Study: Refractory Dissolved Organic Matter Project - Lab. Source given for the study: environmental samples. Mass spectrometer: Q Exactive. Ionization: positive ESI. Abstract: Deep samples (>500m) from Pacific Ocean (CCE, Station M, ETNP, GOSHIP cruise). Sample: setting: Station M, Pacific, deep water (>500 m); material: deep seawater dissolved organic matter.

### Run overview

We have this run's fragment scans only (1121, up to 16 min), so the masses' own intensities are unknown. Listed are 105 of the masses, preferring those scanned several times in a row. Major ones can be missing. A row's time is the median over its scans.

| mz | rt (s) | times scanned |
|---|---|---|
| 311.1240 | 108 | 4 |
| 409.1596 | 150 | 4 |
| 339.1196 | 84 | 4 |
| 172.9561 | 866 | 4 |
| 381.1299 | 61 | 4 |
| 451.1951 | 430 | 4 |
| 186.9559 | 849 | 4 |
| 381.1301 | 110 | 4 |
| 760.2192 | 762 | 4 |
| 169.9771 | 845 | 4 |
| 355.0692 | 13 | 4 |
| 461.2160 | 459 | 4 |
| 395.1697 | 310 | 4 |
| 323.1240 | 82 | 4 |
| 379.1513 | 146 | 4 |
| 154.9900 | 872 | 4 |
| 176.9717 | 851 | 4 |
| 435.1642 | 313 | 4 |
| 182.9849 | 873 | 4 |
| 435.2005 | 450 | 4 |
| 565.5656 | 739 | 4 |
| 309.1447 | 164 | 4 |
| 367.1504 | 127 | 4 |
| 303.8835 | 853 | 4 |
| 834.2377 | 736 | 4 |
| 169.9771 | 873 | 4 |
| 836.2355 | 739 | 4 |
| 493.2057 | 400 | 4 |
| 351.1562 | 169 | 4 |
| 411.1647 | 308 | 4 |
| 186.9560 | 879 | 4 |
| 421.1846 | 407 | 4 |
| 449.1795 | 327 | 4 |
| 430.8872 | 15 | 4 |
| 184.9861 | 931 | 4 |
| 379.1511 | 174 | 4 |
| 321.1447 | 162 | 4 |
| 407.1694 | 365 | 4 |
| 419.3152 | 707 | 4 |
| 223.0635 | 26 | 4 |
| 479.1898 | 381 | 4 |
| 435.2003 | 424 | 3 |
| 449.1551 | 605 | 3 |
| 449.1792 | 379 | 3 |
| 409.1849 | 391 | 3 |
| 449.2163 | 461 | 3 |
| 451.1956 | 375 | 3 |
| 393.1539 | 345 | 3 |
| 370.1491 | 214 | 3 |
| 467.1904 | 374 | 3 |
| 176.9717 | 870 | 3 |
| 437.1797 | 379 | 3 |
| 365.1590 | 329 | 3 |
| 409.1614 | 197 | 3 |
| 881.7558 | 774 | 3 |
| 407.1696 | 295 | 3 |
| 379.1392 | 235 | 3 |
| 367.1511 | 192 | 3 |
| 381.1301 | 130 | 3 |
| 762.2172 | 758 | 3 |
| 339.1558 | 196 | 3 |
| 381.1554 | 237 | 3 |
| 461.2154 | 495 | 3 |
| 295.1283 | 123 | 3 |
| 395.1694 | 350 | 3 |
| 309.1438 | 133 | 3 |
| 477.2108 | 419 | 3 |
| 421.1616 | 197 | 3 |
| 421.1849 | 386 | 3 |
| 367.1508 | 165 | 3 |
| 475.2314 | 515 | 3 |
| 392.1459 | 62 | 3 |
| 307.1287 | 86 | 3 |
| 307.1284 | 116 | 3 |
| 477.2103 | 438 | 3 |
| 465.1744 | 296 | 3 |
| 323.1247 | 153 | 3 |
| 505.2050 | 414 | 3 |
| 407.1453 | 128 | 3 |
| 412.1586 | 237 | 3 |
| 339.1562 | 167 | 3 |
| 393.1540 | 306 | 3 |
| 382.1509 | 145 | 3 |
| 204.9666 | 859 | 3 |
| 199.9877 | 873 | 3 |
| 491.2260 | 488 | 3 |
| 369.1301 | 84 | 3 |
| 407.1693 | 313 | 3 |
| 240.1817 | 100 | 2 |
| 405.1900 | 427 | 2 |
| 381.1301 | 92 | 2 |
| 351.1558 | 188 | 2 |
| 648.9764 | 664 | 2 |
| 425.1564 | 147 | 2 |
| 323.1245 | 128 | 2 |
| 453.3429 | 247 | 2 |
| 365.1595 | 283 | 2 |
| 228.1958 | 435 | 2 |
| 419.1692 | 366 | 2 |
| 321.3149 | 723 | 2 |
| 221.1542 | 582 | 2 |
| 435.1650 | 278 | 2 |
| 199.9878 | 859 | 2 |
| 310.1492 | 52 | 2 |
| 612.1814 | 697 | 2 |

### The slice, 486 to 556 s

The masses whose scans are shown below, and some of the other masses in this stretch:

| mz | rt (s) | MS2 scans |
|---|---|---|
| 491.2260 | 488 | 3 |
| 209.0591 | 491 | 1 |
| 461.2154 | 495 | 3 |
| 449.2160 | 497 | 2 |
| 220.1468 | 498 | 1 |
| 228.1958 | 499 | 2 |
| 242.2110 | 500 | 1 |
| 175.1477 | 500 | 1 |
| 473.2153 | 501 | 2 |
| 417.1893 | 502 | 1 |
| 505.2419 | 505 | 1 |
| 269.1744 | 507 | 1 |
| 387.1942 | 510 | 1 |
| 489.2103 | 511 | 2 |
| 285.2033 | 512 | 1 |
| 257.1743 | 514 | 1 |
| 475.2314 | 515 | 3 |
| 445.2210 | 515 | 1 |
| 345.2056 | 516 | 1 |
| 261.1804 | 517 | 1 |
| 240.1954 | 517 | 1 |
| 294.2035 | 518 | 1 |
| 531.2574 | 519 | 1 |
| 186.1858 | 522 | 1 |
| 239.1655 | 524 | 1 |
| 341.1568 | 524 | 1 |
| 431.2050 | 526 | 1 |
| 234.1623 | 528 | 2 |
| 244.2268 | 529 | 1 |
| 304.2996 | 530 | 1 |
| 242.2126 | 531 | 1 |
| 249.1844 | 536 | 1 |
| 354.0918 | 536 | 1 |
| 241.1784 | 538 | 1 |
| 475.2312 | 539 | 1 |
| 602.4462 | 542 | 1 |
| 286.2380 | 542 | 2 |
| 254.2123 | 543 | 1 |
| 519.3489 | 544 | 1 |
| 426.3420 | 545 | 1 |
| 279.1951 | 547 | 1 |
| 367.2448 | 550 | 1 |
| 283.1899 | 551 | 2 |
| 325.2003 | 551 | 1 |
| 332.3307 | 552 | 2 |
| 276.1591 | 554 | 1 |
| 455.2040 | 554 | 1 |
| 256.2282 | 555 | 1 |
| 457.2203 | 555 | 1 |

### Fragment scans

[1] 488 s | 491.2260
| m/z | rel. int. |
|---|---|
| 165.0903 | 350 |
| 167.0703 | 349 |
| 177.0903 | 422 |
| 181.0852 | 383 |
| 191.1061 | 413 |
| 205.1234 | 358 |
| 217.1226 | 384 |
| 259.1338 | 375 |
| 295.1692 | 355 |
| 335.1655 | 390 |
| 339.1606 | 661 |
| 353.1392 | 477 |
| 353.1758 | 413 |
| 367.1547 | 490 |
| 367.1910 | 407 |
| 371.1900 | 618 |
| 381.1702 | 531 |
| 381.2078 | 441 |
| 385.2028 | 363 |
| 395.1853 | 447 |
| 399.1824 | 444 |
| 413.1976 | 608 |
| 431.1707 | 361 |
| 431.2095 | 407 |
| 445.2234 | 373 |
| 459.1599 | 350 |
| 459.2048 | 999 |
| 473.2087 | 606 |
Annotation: Tentative composition C26H35O9+. This scan alone may not settle the call.

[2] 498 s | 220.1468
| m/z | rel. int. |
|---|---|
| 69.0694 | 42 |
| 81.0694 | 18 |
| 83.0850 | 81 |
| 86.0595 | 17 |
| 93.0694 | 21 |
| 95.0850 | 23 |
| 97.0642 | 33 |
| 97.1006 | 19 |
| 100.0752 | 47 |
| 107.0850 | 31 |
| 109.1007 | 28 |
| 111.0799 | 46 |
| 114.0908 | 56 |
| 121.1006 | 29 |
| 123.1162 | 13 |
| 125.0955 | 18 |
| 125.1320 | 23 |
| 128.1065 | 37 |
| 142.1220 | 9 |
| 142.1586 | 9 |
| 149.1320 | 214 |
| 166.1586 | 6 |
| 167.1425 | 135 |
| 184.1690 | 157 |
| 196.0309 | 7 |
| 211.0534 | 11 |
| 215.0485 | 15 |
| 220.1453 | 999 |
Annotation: Tentative composition C11H23ClNO+.
Fragment ions: 69.0694: C5H9+ (C6H14ClNO lost) | 81.0694: C6H9+ | 83.0850: C6H11+ (C5H12ClNO lost) | 86.0595: C4H8NO+ (C7H15Cl lost) | 93.0694: C7H9+ | 95.0850: C7H11+ | 97.0642: C6H9O+ | 97.1006: C7H13+ (C4H10ClNO lost) | 100.0752: C5H10NO+ (C6H13Cl lost) | 107.0850: C8H11+ | 109.1007: C8H13+ | 111.0799: C7H11O+ | 114.0908: C6H12NO+ (C5H11Cl lost) | 123.1162: C9H15+ | 125.1320: C9H17+ (C2H6ClNO lost) | 128.1065: C7H14NO+ (C4H9Cl lost) | 142.1220: C8H16NO+ (C3H7Cl lost) | 142.1586: C9H20N+ (C2H3ClO lost) | 184.1690: C11H22NO+ (HCl lost) | 220.1453: precursor

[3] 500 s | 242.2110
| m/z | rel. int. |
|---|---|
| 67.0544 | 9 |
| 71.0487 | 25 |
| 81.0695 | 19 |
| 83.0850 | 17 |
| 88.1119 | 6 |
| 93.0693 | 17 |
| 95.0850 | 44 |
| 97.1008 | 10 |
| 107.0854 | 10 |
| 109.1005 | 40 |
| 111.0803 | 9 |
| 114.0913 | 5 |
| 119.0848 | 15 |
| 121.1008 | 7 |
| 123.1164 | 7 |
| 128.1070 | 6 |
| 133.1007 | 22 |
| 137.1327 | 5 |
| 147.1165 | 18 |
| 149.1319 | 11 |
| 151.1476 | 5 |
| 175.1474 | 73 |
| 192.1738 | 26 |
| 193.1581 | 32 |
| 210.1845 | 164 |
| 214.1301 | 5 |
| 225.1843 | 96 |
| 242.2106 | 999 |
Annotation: Composition C14H28NO2+; not identified further.
Fragment ions: 67.0544: C5H7+ (C9H21NO2 lost) | 71.0487: C4H7O+ (C10H21NO lost) | 81.0695: C6H9+ (C8H19NO2 lost) | 83.0850: C6H11+ (C8H17NO2 lost) | 93.0693: C7H9+ | 95.0850: C7H11+ (C7H17NO2 lost) | 97.1008: C7H13+ (C7H15NO2 lost) | 107.0854: C8H11+ | 109.1005: C8H13+ (C6H15NO2 lost) | 111.0803: C7H11O+ (C7H17NO lost) | 119.0848: C9H11+ | 121.1008: C9H13+ | 123.1164: C9H15+ (C5H13NO2 lost) | 133.1007: C10H13+ | 147.1165: C11H15+ | 149.1319: C11H17+ | 175.1474: C13H19+ | 192.1738: C13H22N+ | 193.1581: C13H21O+ | 210.1845: C13H24NO+ (CH4O lost) | 225.1843: C14H25O2+ (NH3 lost) | 242.2106: precursor

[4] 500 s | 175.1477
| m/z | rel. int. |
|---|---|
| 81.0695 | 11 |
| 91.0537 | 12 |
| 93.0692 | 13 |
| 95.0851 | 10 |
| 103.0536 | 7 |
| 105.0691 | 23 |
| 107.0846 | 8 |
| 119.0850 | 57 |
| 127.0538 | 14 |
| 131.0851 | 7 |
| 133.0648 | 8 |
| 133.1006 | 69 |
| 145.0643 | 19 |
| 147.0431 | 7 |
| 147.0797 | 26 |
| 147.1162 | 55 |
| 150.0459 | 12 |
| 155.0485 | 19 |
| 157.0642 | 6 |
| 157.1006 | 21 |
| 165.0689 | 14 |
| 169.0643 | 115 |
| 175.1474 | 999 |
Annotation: Tentative composition C13H19+. May be an in-source fragment.

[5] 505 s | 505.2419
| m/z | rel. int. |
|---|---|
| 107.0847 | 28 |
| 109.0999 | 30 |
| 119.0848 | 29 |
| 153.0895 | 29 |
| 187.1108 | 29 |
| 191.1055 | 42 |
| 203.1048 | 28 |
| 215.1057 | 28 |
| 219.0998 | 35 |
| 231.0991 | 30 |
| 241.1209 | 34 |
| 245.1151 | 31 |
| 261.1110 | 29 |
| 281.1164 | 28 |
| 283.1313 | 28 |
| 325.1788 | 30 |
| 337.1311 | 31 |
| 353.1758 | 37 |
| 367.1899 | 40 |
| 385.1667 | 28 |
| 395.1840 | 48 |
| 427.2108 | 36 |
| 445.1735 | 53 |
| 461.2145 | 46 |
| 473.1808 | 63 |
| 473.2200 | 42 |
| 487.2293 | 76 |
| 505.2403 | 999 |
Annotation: Composition C27H37O9+; not identified further.
Fragment ions: 107.0847: C8H11+ | 109.0999: C8H13+ | 119.0848: C9H11+ | 153.0895: C9H13O2+ | 187.1108: C13H15O+ | 191.1055: C12H15O2+ | 203.1048: C13H15O2+ | 215.1057: C14H15O2+ | 219.0998: C13H15O3+ | 241.1209: C16H17O2+ | 261.1110: C15H17O4+ | 281.1164: C18H17O3+ | 283.1313: C18H19O3+ | 325.1788: C21H25O3+ (C6H12O6 lost) | 367.1899: C23H27O4+ (C4H10O5 lost) | 395.1840: C24H27O5+ | 427.2108: C25H31O6+ (C2H6O3 lost) | 461.2145: C25H33O8+ (C2H4O lost) | 487.2293: C27H35O8+ (H2O lost) | 505.2403: precursor

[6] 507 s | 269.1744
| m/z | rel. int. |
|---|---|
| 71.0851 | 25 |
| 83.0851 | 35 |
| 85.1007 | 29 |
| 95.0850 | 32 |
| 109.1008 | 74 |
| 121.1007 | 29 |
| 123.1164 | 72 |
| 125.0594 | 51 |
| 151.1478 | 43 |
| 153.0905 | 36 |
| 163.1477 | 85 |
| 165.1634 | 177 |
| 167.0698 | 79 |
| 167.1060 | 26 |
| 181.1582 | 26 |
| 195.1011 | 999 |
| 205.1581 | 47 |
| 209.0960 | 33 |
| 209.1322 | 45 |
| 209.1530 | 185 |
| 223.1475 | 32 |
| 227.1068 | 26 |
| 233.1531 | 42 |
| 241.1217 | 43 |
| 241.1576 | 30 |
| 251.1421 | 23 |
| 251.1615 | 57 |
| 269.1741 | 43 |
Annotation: Composition C15H25O4+; not identified further.
Fragment ions: 109.1008: C8H13+ (C7H12O4 lost) | 123.1164: C9H15+ (C6H10O4 lost) | 125.0594: C7H9O2+ (C8H16O2 lost) | 151.1478: C11H19+ (C4H6O4 lost) | 163.1477: C12H19+ (C3H6O4 lost) | 165.1634: C12H21+ (C3H4O4 lost) | 167.0698: C9H11O3+ (C6H14O lost) | 195.1011: C11H15O3+ (C4H10O lost) | 205.1581: C14H21O+ (CH2O2 + H2O lost) | 209.1530: C13H21O2+ (C2H4O2 lost) | 233.1531: C15H21O2+ (2 H2O lost) | 269.1741: precursor

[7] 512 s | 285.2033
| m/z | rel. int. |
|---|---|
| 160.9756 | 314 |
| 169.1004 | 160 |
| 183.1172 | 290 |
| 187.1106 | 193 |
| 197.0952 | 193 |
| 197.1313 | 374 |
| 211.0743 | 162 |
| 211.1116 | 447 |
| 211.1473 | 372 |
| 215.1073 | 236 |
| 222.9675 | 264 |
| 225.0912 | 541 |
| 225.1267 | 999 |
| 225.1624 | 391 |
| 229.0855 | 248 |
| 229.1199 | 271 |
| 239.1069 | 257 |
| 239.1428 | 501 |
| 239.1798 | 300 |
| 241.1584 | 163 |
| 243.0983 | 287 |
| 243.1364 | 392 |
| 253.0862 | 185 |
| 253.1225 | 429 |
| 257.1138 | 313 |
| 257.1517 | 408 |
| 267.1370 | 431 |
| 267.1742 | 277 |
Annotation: Composition C14H30NaO4+; not identified further. This ion alone may not settle the call.

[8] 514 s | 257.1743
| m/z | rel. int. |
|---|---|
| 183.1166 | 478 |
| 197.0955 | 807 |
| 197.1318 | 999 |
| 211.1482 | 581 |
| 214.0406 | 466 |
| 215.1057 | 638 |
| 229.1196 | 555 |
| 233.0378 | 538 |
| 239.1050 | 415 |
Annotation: Tentative composition C14H25O4+. This ion alone may not settle the call.

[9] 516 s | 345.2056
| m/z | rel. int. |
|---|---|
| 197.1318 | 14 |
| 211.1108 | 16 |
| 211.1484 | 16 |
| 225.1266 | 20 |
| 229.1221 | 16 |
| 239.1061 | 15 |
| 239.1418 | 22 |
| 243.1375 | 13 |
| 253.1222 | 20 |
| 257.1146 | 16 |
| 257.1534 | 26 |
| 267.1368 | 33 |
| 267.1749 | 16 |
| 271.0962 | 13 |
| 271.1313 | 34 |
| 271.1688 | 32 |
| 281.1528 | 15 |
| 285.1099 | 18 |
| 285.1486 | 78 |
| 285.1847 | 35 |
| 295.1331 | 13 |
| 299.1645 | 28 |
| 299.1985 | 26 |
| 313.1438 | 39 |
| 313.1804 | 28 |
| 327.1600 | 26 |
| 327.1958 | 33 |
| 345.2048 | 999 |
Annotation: Tentative composition C21H29O4+.
Fragment ions: 197.1318: C15H17+ (C6H12O4 lost) | 211.1108: C15H15O+ (C6H14O3 lost) | 225.1266: C16H17O+ (C5H12O3 lost) | 229.1221: C15H17O2+ (C6H12O2 lost) | 239.1418: C17H19O+ (C4H10O3 lost) | 243.1375: C16H19O2+ (C5H10O2 lost) | 257.1534: C17H21O2+ (C4H8O2 lost) | 267.1368: C18H19O2+ | 271.1313: C17H19O3+ (C4H10O lost) | 271.1688: C18H23O2+ (C3H6O2 lost) | 281.1528: C19H21O2+ | 285.1847: C19H25O2+ (C2H4O2 lost) | 299.1985: C20H27O2+ (CH2O2 lost) | 345.2048: precursor

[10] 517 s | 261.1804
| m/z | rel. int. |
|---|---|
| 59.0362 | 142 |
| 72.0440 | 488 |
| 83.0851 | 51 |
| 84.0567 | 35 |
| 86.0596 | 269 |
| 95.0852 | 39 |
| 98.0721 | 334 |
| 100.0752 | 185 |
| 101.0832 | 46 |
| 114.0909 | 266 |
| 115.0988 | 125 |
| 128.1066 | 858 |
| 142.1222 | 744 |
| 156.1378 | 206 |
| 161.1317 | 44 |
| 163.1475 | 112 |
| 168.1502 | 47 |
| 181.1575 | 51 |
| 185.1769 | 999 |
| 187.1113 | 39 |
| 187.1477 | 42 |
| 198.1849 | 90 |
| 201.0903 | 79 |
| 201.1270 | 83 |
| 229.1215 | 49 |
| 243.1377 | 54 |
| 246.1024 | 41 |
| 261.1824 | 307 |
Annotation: Ion C12H25N2O4+, likely [M+H]+ of C12H24N2O4; structure open.
Fragment ions: 72.0440: C3H6NO+ (C9H19NO3 lost) | 83.0851: C6H11+ (C6H14N2O4 lost) | 86.0596: C4H8NO+ (C8H17NO3 lost) | 100.0752: C5H10NO+ (C7H15NO3 lost) | 114.0909: C6H12NO+ (C6H13NO3 lost) | 128.1066: C7H14NO+ (C5H11NO3 lost) | 142.1222: C8H16NO+ (C4H9NO3 lost) | 156.1378: C9H18NO+ (C3H7NO3 lost) | 261.1824: precursor

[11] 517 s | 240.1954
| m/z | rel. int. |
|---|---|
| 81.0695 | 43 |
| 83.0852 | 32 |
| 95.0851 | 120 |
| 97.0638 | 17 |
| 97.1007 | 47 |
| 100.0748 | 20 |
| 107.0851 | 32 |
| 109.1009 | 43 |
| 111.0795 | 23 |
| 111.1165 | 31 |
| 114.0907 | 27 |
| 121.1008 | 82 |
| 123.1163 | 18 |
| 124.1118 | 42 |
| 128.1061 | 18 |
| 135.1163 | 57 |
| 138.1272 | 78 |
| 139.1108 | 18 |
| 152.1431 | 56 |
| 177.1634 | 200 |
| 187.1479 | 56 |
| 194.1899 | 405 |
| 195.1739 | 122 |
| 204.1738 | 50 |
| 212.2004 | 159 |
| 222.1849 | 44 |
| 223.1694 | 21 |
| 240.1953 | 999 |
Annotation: Composition C14H26NO2+; not identified further.
Fragment ions: 81.0695: C6H9+ (C8H17NO2 lost) | 83.0852: C6H11+ (C8H15NO2 lost) | 95.0851: C7H11+ (C7H15NO2 lost) | 97.0638: C6H9O+ (C8H17NO lost) | 97.1007: C7H13+ (C7H13NO2 lost) | 100.0748: C5H10NO+ (C9H16O lost) | 107.0851: C8H11+ (C6H15NO2 lost) | 109.1009: C8H13+ (C6H13NO2 lost) | 111.0795: C7H11O+ (C7H15NO lost) | 111.1165: C8H15+ (C6H11NO2 lost) | 114.0907: C6H12NO+ (C8H14O lost) | 121.1008: C9H13+ (C5H13NO2 lost) | 123.1163: C9H15+ (C5H11NO2 lost) | 124.1118: C8H14N+ (C6H12O2 lost) | 128.1061: C7H14NO+ (C7H12O lost) | 135.1163: C10H15+ (C4H11NO2 lost) | 138.1272: C9H16N+ (C5H10O2 lost) | 139.1108: C9H15O+ (C5H11NO lost) | 152.1431: C10H18N+ (C4H8O2 lost) | 177.1634: C13H21+ (CH5NO2 lost) | 187.1479: C14H19+ (2 H2O + NH3 lost) | 194.1899: C13H24N+ (CH2O2 lost) | 195.1739: C13H23O+ (CH3NO lost) | 204.1738: C14H22N+ (2 H2O lost) | 212.2004: C13H26NO+ (CO lost) | 222.1849: C14H24NO+ (H2O lost) | 240.1953: precursor

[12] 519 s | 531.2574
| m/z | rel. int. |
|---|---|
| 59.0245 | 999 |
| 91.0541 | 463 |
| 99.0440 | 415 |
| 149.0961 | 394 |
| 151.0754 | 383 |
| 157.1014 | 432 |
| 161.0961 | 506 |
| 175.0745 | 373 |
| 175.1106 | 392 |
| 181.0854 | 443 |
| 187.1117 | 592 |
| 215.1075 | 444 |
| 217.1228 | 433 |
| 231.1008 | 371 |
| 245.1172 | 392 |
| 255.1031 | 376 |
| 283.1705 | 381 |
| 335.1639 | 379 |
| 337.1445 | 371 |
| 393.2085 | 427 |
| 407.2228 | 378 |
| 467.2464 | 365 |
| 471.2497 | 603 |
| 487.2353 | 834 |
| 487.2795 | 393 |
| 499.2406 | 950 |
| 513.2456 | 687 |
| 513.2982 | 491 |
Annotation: Tentative composition C29H39O9+.
Fragment ions: 91.0541: C7H7+ | 99.0440: C5H7O2+ | 149.0961: C10H13O+ | 151.0754: C9H11O2+ | 157.1014: C12H13+ | 161.0961: C11H13O+ | 175.0745: C11H11O2+ | 175.1106: C12H15O+ | 181.0854: C10H13O3+ | 187.1117: C13H15O+ | 231.1008: C14H15O3+ | 245.1172: C15H17O3+ | 335.1639: C22H23O3+ (C7H16O6 lost) | 513.2456: C29H37O8+ (H2O lost)

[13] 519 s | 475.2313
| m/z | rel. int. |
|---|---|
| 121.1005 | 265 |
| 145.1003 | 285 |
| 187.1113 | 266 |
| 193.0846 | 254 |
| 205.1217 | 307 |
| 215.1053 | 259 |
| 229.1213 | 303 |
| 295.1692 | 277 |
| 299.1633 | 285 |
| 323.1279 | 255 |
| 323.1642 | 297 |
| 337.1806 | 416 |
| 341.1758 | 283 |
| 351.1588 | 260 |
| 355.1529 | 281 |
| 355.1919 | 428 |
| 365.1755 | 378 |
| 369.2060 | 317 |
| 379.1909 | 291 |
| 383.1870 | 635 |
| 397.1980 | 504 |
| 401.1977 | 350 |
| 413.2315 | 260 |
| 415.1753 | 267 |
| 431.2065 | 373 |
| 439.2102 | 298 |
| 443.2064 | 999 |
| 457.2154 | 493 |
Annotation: Precursor loses 2 H2O to 439.2102. Fragments with one fitting formula: 145.1003 C11H13+, 121.1005 C9H13+. Formula: undetermined. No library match.

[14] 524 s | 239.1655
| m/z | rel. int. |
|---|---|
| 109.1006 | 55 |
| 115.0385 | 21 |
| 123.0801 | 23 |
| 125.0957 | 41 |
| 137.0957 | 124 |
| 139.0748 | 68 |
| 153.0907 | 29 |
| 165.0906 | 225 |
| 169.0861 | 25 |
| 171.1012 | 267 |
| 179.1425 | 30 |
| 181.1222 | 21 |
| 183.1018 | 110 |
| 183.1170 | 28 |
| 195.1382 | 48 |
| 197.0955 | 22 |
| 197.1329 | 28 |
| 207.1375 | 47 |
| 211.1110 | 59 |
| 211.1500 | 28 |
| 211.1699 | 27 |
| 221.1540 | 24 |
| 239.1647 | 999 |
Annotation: Precursor loses CO to 211.1699, C4H8 to 183.1018. Fragments with one fitting formula: 171.1012 C9H15O3+, 165.0906 C10H13O2+, 153.0907 C9H13O2+, 137.0957 C9H13O+, 125.0957 C8H13O+, 123.0801 C8H11O+, 115.0385 C5H7O3+, 109.1006 C8H13+. Formula: undetermined. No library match.

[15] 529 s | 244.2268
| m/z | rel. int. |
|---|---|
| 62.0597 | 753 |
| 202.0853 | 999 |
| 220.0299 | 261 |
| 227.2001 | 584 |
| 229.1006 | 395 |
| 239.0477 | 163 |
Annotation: Lipid: NAE 12:0 (C14H29NO2, [M+H]+). The spectrum gives chain length, not branching or attachment site.
Fragment ions: 62.0597: C2H8NO+ (C12H22O lost) | 227.2001: C14H27O2+ (NH3 lost)

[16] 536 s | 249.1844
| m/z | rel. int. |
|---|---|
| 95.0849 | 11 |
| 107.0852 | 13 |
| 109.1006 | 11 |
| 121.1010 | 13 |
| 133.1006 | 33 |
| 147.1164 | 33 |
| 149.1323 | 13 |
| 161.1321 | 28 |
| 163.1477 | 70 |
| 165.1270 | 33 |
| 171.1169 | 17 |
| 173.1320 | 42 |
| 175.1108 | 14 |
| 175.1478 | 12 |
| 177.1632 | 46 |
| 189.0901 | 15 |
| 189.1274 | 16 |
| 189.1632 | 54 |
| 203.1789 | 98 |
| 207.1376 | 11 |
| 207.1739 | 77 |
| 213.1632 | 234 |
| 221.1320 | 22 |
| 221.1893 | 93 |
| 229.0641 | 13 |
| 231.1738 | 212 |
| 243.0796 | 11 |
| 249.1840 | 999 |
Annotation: Ion C16H25O2+, likely [M+H]+ of C16H24O2; structure open.
Fragment ions: 95.0849: C7H11+ (C9H14O2 lost) | 107.0852: C8H11+ (C8H14O2 lost) | 109.1006: C8H13+ (C8H12O2 lost) | 121.1010: C9H13+ (C7H12O2 lost) | 133.1006: C10H13+ (C6H12O2 lost) | 147.1164: C11H15+ (C5H10O2 lost) | 149.1323: C11H17+ (C5H8O2 lost) | 161.1321: C12H17+ (C4H8O2 lost) | 163.1477: C12H19+ (C4H6O2 lost) | 165.1270: C11H17O+ (C5H8O lost) | 171.1169: C13H15+ | 173.1320: C13H17+ (C3H8O2 lost) | 175.1108: C12H15O+ (C4H10O lost) | 175.1478: C13H19+ (C3H6O2 lost) | 177.1632: C13H21+ (C3H4O2 lost) | 189.1274: C13H17O+ (C3H8O lost) | 189.1632: C14H21+ (C2H4O2 lost) | 203.1789: C15H23+ (CH2O2 lost) | 207.1376: C13H19O2+ (C3H6 lost) | 207.1739: C14H23O+ (C2H2O lost) | 213.1632: C16H21+ (2 H2O lost) | 221.1893: C15H25O+ (CO lost) | 231.1738: C16H23O+ (H2O lost) | 249.1840: precursor

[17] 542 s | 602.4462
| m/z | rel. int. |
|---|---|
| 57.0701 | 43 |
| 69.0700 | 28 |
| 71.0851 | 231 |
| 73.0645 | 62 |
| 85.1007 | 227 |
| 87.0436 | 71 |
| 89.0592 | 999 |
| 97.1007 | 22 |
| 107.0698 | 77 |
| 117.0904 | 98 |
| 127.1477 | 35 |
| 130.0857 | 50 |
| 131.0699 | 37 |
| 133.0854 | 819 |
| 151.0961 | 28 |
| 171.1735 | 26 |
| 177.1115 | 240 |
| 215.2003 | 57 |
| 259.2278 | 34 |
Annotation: Composition C29H64NO11+; not identified further.
Fragment ions: 57.0701: C4H9+ | 71.0851: C5H11+ | 73.0645: C4H9O+ | 85.1007: C6H13+ | 87.0436: C4H7O2+ | 89.0592: C4H9O2+ | 107.0698: C4H11O3+ | 117.0904: C6H13O2+ | 133.0854: C6H13O3+ | 177.1115: C8H17O4+ | 215.2003: C13H27O2+

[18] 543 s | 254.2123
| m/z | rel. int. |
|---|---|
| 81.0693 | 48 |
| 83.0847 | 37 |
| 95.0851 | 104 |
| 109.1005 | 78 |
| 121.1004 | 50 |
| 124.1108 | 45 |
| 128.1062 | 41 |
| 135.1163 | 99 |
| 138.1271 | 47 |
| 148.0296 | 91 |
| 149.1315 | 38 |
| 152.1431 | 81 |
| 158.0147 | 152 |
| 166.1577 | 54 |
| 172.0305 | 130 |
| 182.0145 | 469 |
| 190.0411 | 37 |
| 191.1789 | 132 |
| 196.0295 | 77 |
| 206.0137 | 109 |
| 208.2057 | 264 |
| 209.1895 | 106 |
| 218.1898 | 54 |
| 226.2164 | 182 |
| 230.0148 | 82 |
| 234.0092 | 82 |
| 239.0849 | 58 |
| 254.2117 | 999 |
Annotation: Composition C15H28NO2+; not identified further.
Fragment ions: 81.0693: C6H9+ (C9H19NO2 lost) | 83.0847: C6H11+ (C9H17NO2 lost) | 95.0851: C7H11+ (C8H17NO2 lost) | 109.1005: C8H13+ (C7H15NO2 lost) | 121.1004: C9H13+ (C6H15NO2 lost) | 124.1108: C8H14N+ (C7H14O2 lost) | 128.1062: C7H14NO+ (C8H14O lost) | 135.1163: C10H15+ (C5H13NO2 lost) | 138.1271: C9H16N+ (C6H12O2 lost) | 149.1315: C11H17+ (C4H11NO2 lost) | 152.1431: C10H18N+ (C5H10O2 lost) | 166.1577: C11H20N+ (C4H8O2 lost) | 191.1789: C14H23+ (CH5NO2 lost) | 208.2057: C14H26N+ (CH2O2 lost) | 209.1895: C14H25O+ (CH3NO lost) | 218.1898: C15H24N+ (2 H2O lost) | 226.2164: C14H28NO+ (CO lost) | 254.2117: precursor

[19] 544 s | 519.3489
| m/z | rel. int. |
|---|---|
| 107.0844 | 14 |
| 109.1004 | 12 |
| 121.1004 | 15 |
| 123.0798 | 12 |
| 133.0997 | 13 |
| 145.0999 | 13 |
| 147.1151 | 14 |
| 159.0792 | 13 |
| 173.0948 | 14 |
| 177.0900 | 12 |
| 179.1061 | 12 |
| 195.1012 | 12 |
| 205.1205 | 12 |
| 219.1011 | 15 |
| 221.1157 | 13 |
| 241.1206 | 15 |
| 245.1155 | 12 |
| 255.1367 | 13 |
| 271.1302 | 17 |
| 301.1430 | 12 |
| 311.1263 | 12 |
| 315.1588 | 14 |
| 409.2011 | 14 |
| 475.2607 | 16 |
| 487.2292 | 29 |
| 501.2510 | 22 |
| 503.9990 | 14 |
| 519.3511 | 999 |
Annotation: Composition C25H52NaO9+; not identified further. This ion alone may not settle the call.

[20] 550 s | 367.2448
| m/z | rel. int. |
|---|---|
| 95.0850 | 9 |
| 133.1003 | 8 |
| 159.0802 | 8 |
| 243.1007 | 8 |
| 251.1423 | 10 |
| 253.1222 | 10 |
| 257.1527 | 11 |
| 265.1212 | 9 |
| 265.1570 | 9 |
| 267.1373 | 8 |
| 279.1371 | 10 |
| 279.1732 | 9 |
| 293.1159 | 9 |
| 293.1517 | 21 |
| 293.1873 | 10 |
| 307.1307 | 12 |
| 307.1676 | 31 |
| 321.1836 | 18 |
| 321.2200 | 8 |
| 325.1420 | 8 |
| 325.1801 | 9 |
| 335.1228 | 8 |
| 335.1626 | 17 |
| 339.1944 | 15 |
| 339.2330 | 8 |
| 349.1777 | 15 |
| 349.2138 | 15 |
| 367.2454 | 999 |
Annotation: Fragments with one fitting formula: 133.1003 C10H13+, 95.0850 C7H11+. Formula: undetermined. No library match.

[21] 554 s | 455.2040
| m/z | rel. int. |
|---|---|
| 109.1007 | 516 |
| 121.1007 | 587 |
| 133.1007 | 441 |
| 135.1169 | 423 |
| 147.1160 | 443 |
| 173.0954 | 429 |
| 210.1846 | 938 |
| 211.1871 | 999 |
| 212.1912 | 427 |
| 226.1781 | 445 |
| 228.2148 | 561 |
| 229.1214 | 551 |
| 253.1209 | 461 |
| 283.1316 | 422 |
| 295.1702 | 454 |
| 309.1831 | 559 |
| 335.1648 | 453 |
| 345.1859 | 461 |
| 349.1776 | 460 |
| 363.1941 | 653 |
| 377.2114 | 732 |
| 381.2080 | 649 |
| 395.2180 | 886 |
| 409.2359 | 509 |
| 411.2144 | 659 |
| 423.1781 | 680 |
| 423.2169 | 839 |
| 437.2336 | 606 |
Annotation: Tentative composition C24H32NaO7+. This scan alone may not settle the call.

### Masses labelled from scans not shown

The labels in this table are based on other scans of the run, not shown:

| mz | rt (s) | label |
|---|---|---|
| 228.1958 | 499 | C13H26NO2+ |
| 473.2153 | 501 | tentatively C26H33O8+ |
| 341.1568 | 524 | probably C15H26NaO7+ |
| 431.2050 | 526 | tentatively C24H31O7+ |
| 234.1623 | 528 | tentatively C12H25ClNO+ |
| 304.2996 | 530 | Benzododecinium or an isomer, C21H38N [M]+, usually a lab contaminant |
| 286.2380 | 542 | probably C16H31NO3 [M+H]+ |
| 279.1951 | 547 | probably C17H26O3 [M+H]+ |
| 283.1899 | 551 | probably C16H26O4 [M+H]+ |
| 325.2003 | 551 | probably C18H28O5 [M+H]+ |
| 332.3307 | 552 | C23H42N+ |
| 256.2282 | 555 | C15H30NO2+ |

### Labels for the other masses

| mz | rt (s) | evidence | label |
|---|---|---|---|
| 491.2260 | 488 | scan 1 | tentatively C26H35O9+ |
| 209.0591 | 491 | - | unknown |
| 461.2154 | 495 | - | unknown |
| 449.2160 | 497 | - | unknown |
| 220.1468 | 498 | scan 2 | tentatively C11H23ClNO+ |
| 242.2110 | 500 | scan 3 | C14H28NO2+ |
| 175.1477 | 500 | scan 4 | tentatively C13H19+ |
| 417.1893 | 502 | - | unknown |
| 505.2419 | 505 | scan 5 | C27H37O9+ |
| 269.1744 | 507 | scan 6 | C15H25O4+ |
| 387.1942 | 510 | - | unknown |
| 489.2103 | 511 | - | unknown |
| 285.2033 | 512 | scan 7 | probably C14H30NaO4+ |
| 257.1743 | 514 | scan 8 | tentatively C14H25O4+ |
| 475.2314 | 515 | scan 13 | unknown |
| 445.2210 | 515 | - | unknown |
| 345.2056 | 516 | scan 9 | tentatively C21H29O4+ |
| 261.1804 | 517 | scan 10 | probably C12H24N2O4 [M+H]+ |
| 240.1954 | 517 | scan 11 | C14H26NO2+ |
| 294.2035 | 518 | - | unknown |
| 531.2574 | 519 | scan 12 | tentatively C29H39O9+ |
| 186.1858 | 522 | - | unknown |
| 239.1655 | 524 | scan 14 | unknown |
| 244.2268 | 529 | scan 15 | NAE 12:0, C14H29NO2 [M+H]+ |
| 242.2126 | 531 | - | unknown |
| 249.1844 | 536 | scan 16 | probably C16H24O2 [M+H]+ |
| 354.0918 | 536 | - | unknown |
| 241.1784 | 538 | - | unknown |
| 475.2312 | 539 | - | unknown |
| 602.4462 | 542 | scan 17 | C29H64NO11+ |
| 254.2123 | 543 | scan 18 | C15H28NO2+ |
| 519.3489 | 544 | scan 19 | probably C25H52NaO9+ |
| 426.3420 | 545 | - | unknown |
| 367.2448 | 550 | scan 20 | unknown |
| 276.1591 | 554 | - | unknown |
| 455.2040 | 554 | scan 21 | tentatively C24H32NaO7+ |
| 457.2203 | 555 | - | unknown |